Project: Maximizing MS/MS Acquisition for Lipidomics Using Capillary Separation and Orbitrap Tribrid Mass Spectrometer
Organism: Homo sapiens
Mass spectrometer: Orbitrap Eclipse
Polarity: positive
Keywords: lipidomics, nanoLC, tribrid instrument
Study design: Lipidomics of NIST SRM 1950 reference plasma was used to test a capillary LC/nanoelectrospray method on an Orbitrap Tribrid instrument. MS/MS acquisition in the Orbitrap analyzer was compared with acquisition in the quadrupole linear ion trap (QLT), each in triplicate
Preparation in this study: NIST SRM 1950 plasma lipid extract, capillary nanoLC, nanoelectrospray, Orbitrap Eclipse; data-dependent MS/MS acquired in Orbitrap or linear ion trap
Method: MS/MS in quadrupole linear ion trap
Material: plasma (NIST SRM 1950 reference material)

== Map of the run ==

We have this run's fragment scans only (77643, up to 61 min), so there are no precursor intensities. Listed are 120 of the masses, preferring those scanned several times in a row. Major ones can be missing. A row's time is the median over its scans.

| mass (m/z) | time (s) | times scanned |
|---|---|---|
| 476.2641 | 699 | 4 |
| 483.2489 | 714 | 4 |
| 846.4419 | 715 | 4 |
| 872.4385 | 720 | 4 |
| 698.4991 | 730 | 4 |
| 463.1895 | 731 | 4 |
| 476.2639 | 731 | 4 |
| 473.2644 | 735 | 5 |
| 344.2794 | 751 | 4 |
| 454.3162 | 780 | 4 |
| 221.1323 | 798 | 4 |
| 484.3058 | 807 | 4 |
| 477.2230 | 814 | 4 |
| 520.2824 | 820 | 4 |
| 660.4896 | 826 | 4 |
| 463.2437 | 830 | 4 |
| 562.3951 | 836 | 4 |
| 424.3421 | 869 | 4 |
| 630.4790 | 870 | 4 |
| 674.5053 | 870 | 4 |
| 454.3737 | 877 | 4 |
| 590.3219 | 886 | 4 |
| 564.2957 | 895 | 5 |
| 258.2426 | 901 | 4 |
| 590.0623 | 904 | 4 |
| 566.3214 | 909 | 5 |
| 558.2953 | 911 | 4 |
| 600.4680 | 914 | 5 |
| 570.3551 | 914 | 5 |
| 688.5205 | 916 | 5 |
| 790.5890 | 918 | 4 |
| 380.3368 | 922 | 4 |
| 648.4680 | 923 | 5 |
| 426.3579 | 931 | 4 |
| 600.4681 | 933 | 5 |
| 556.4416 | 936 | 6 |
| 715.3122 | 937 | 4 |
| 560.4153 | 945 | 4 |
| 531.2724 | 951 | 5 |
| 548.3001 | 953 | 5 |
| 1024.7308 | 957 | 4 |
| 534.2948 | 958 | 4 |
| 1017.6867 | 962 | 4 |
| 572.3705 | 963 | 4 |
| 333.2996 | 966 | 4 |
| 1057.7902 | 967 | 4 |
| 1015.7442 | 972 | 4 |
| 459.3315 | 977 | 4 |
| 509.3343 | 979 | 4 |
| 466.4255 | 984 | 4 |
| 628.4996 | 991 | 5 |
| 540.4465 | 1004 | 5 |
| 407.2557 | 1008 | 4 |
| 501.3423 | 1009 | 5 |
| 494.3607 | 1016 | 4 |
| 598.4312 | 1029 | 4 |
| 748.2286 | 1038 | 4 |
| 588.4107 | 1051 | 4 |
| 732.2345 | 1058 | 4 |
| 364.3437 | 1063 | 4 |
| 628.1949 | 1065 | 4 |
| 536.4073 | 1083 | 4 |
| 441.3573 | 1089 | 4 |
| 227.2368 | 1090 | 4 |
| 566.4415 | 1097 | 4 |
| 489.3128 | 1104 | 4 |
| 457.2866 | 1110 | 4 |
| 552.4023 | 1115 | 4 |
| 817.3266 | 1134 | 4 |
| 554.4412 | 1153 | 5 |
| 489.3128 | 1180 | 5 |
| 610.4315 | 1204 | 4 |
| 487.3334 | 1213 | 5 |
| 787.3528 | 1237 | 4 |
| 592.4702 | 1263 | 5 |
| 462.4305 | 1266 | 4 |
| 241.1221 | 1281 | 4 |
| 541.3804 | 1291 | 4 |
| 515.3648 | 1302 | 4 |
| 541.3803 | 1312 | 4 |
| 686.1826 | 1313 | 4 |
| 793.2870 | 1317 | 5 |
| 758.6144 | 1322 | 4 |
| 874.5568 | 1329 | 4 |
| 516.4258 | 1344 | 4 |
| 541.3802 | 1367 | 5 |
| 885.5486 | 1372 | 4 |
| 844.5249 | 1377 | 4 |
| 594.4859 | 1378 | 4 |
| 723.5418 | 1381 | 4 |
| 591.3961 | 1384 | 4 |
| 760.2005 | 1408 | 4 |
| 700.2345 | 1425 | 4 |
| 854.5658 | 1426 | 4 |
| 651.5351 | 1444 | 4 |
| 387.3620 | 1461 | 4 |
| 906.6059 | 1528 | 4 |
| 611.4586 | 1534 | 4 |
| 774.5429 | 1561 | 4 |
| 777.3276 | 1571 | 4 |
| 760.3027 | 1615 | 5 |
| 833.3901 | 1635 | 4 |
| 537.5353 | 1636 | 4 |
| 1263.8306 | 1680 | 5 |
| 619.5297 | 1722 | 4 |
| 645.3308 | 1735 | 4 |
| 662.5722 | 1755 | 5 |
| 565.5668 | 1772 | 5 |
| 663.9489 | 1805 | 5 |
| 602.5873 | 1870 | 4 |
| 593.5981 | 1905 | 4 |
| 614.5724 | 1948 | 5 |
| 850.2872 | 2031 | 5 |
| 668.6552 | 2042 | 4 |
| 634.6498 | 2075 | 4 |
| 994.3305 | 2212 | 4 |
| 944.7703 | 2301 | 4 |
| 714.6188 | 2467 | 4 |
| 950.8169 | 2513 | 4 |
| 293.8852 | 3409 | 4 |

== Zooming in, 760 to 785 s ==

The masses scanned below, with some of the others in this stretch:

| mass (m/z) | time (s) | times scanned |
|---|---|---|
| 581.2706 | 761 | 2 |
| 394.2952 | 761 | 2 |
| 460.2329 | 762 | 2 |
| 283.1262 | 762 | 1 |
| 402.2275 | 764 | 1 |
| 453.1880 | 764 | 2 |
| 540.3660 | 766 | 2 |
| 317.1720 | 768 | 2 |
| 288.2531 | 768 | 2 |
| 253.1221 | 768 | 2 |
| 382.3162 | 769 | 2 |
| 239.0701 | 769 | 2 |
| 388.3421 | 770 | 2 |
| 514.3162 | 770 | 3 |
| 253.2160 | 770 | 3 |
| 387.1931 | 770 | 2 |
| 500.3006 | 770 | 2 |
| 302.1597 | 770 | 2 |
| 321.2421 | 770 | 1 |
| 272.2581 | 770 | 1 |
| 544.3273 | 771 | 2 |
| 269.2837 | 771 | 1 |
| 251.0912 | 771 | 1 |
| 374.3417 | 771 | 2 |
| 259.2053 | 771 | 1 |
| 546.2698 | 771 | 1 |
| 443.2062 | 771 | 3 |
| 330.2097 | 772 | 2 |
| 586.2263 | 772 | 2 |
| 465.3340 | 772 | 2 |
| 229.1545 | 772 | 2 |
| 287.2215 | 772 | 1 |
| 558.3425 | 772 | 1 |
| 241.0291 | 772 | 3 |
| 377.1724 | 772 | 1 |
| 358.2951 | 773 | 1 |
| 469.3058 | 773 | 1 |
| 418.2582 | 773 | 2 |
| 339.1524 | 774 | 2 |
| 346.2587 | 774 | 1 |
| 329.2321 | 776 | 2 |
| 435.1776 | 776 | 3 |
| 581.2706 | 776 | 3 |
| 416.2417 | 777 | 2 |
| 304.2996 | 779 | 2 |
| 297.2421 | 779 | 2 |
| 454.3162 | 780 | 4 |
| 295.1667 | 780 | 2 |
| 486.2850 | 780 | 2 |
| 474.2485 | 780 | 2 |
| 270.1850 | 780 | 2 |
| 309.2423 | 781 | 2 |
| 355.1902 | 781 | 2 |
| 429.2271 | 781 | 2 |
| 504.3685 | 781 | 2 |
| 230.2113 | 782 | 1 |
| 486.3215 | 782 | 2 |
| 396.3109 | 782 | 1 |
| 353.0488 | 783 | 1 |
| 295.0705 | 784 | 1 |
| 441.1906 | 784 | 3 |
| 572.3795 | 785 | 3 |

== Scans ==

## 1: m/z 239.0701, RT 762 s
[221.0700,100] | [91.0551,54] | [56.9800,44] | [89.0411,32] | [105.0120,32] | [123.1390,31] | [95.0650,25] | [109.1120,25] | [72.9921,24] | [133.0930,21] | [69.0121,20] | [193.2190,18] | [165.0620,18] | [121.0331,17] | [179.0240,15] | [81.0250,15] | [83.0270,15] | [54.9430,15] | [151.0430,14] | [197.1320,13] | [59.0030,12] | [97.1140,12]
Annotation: Not annotated.

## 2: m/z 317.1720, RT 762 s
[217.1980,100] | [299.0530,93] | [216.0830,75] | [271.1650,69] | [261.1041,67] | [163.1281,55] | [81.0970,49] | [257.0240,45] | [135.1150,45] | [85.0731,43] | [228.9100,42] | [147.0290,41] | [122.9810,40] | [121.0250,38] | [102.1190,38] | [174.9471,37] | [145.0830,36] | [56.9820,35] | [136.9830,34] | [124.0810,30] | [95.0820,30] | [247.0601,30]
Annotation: Ion formula probably C17H26NaO4+. Another ion of the same compound would help confirm this.

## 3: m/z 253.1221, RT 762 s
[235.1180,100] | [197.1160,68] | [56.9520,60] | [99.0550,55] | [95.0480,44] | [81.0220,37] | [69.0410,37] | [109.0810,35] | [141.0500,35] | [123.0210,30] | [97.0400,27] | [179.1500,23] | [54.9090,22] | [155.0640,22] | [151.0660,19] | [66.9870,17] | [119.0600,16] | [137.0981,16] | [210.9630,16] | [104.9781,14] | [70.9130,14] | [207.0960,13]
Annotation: No annotation.

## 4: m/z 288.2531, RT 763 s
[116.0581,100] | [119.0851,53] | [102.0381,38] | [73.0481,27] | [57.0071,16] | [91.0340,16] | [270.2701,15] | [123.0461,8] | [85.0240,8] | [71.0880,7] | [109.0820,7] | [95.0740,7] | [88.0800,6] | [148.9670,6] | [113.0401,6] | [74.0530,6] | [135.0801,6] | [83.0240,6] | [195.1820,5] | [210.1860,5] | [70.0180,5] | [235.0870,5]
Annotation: The ion is C16H34NO3+. This scan alone may not settle the call.

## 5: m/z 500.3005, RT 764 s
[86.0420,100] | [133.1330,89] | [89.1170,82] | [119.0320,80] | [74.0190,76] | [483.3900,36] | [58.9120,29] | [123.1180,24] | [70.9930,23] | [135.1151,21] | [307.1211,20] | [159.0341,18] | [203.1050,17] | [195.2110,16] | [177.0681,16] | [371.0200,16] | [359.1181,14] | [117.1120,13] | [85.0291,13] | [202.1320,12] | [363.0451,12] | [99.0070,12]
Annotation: No confident match or formula.

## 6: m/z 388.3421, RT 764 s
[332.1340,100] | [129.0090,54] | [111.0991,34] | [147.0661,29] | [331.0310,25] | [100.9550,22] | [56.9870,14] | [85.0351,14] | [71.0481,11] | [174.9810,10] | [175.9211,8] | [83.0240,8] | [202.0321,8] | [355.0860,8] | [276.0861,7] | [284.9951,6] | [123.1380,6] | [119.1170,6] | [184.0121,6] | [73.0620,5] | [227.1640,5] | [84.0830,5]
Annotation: Ion formula probably C22H46NO4+. Some main peaks are unassigned, so the spectrum may be mixed.

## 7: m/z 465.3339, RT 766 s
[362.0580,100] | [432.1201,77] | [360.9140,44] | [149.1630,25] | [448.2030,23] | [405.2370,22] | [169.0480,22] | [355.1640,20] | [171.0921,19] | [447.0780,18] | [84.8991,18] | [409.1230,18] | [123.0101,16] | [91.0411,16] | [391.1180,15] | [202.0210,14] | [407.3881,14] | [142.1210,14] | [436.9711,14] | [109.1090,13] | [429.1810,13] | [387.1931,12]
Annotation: Ion formula probably C26H50KO4+. Another ion of the same compound would help confirm this.

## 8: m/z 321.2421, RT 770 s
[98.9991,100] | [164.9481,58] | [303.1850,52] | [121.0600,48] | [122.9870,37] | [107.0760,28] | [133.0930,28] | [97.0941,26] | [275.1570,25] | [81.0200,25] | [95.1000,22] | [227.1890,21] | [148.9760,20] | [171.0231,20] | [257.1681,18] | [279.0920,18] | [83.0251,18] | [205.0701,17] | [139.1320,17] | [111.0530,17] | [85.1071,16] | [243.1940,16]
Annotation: The ion is C20H33O3+. This scan alone may not settle the call.

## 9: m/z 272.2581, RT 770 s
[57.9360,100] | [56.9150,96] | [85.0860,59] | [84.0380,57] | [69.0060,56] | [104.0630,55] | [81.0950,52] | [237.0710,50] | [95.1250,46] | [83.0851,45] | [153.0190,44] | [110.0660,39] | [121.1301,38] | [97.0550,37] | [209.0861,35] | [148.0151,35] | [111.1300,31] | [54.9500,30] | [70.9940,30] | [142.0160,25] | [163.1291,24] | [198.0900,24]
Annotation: Ion formula probably C16H34NO2+. Some main peaks are unassigned, so the spectrum may be mixed.

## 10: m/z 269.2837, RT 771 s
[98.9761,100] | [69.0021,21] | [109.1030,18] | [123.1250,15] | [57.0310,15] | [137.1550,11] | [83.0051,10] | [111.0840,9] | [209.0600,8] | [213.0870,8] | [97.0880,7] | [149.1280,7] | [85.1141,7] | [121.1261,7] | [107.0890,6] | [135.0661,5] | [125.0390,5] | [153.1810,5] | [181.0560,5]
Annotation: Unassigned.

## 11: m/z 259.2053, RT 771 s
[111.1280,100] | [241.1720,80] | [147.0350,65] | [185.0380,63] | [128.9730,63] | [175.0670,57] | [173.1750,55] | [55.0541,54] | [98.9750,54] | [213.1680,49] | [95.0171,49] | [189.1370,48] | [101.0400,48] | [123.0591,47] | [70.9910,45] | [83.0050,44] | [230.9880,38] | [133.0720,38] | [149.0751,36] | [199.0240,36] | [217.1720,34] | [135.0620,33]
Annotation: No confident match or formula.

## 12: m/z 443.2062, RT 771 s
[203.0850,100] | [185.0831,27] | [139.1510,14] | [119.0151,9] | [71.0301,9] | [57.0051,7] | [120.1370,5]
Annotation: Ion formula probably C25H31O7+. Another ion of the same compound would help confirm this.
Fragment ions:
- 203.0850 C16H11+

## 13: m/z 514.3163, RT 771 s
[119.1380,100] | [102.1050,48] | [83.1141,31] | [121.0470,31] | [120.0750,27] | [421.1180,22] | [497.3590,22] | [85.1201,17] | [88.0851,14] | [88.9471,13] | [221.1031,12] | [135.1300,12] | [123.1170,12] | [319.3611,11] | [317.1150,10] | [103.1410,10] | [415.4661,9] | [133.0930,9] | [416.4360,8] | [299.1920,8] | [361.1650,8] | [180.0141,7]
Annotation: Ion formula probably C30H44NO6+. Some main peaks are unassigned, so the spectrum may be mixed.

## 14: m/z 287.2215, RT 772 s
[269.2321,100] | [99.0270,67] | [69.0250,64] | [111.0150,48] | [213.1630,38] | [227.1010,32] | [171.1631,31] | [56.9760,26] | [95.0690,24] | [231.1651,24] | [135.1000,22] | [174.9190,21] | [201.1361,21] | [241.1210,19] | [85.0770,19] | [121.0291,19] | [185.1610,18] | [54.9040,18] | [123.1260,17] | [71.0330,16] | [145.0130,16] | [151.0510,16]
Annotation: Ion formula probably C16H31O4+. Some main peaks are unassigned, so the spectrum may be mixed.

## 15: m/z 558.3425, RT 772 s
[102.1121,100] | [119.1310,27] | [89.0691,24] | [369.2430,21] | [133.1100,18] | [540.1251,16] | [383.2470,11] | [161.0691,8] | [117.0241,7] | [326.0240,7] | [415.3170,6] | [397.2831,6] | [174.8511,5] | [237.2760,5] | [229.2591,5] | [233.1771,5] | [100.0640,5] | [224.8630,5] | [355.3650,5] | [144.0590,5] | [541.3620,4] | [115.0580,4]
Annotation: Ion formula probably C32H48NO7+. Some main peaks are unassigned, so the spectrum may be mixed.

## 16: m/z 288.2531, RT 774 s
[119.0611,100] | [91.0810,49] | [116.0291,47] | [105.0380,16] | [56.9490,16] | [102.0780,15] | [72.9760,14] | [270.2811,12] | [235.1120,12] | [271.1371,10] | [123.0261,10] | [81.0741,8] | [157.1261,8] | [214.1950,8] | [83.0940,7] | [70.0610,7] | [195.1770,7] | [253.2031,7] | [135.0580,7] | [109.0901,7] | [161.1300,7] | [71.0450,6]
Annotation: Ion formula probably C16H34NO3+. Some main peaks are unassigned, so the spectrum may be mixed.

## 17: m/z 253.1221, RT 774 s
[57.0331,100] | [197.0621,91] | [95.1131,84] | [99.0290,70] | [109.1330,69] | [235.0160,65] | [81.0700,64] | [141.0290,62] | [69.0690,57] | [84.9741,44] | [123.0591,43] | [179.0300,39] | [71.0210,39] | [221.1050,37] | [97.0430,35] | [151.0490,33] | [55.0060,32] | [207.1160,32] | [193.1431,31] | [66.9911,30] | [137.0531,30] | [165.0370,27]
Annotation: Precursor loses CH2O2 to 207.1160.

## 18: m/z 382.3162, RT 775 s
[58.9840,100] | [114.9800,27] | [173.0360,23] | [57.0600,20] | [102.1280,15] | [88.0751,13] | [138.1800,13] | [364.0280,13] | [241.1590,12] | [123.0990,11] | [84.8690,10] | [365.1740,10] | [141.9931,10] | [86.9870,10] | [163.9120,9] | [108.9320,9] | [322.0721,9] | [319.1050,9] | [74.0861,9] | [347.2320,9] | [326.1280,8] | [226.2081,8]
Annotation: No annotation.

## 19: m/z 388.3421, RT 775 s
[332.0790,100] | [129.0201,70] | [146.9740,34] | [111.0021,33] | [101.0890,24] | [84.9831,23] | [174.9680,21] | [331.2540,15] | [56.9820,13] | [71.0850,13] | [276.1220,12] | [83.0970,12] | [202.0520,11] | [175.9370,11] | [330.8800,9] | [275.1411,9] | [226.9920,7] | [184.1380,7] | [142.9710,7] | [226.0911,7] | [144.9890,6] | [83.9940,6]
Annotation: Ion formula probably C22H46NO4+. Some main peaks are unassigned, so the spectrum may be mixed.

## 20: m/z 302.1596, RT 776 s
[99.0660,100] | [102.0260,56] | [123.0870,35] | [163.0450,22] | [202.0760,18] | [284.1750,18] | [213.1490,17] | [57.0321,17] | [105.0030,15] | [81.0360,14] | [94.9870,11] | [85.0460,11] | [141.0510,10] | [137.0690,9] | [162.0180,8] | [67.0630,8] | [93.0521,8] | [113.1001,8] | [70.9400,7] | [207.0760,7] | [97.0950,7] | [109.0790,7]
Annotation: The ion is C14H24NO6+. This scan alone may not settle the call.

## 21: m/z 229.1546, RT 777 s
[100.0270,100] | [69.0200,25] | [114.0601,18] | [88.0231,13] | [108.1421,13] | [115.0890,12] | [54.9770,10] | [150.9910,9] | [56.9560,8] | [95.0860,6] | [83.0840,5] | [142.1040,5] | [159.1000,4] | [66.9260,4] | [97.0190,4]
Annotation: Ion formula probably C11H21N2O3+.
Fragment ions:
- 95.0860 C7H11+

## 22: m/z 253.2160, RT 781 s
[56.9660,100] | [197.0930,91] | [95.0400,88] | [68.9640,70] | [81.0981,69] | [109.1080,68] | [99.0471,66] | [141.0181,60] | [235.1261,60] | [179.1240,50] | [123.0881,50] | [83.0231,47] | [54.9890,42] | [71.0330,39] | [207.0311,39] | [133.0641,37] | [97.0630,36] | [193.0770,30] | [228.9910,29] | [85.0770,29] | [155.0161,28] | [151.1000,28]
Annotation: Unknown.

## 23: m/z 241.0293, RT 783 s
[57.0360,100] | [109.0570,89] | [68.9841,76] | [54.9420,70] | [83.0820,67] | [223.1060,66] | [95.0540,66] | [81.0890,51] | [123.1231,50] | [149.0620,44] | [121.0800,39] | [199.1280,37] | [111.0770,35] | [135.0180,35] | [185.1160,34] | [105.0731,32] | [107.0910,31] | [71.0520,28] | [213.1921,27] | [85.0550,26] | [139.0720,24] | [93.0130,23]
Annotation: Ion formula probably C12H10NaO2S+. Another ion of the same compound would help confirm this. Some main peaks are unassigned, so the spectrum may be mixed.

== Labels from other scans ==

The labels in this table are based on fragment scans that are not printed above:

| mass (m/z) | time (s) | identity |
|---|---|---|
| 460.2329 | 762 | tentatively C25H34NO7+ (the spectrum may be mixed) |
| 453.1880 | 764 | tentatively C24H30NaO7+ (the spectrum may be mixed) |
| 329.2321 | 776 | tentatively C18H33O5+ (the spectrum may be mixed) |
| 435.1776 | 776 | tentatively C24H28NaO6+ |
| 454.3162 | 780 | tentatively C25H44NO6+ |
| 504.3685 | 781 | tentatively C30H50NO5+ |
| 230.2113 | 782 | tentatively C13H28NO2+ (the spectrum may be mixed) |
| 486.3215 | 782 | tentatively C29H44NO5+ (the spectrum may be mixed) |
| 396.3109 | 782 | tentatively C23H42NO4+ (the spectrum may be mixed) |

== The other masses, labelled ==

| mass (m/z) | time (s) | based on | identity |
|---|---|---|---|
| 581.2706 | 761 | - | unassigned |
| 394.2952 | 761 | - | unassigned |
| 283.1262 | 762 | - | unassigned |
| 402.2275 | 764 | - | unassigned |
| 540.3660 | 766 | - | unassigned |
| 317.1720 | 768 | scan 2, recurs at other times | tentatively C17H26NaO4+ (perhaps background, or a peak's tail) |
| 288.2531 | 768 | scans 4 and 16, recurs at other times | probably C16H34NO3+ (perhaps background, or a peak's tail) |
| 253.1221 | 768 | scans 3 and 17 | unassigned |
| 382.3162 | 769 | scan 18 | unassigned |
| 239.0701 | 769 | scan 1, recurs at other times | unassigned (perhaps background, or a peak's tail) |
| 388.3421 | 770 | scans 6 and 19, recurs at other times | tentatively C22H46NO4+ (the spectrum may be mixed) (perhaps background, or a peak's tail) |
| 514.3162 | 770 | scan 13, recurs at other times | tentatively C30H44NO6+ (the spectrum may be mixed) (perhaps background, or a peak's tail) |
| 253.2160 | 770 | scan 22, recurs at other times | unassigned (perhaps background, or a peak's tail) |
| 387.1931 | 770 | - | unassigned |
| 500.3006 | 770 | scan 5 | unassigned |
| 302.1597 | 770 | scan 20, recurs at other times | probably C14H24NO6+ (perhaps background, or a peak's tail) |
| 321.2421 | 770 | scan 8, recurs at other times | probably C20H33O3+ (perhaps background, or a peak's tail) |
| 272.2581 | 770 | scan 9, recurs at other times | tentatively C16H34NO2+ (the spectrum may be mixed) (perhaps background, or a peak's tail) |
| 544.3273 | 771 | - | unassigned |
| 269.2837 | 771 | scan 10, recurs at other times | unassigned (perhaps background, or a peak's tail) |
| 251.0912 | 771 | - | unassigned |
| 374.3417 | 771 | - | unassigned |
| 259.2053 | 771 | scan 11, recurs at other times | unassigned (perhaps background, or a peak's tail) |
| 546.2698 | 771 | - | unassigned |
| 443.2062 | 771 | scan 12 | tentatively C25H31O7+ |
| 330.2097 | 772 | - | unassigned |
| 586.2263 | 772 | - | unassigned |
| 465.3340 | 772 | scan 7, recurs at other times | tentatively C26H50KO4+ (perhaps background, or a peak's tail) |
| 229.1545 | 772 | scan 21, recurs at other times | tentatively C11H21N2O3+ (perhaps background, or a peak's tail) |
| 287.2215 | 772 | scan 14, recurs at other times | tentatively C16H31O4+ (the spectrum may be mixed) (perhaps background, or a peak's tail) |
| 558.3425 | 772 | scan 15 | tentatively C32H48NO7+ (the spectrum may be mixed) |
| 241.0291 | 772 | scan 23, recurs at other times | tentatively C12H10NaO2S+ (the spectrum may be mixed) (perhaps background, or a peak's tail) |
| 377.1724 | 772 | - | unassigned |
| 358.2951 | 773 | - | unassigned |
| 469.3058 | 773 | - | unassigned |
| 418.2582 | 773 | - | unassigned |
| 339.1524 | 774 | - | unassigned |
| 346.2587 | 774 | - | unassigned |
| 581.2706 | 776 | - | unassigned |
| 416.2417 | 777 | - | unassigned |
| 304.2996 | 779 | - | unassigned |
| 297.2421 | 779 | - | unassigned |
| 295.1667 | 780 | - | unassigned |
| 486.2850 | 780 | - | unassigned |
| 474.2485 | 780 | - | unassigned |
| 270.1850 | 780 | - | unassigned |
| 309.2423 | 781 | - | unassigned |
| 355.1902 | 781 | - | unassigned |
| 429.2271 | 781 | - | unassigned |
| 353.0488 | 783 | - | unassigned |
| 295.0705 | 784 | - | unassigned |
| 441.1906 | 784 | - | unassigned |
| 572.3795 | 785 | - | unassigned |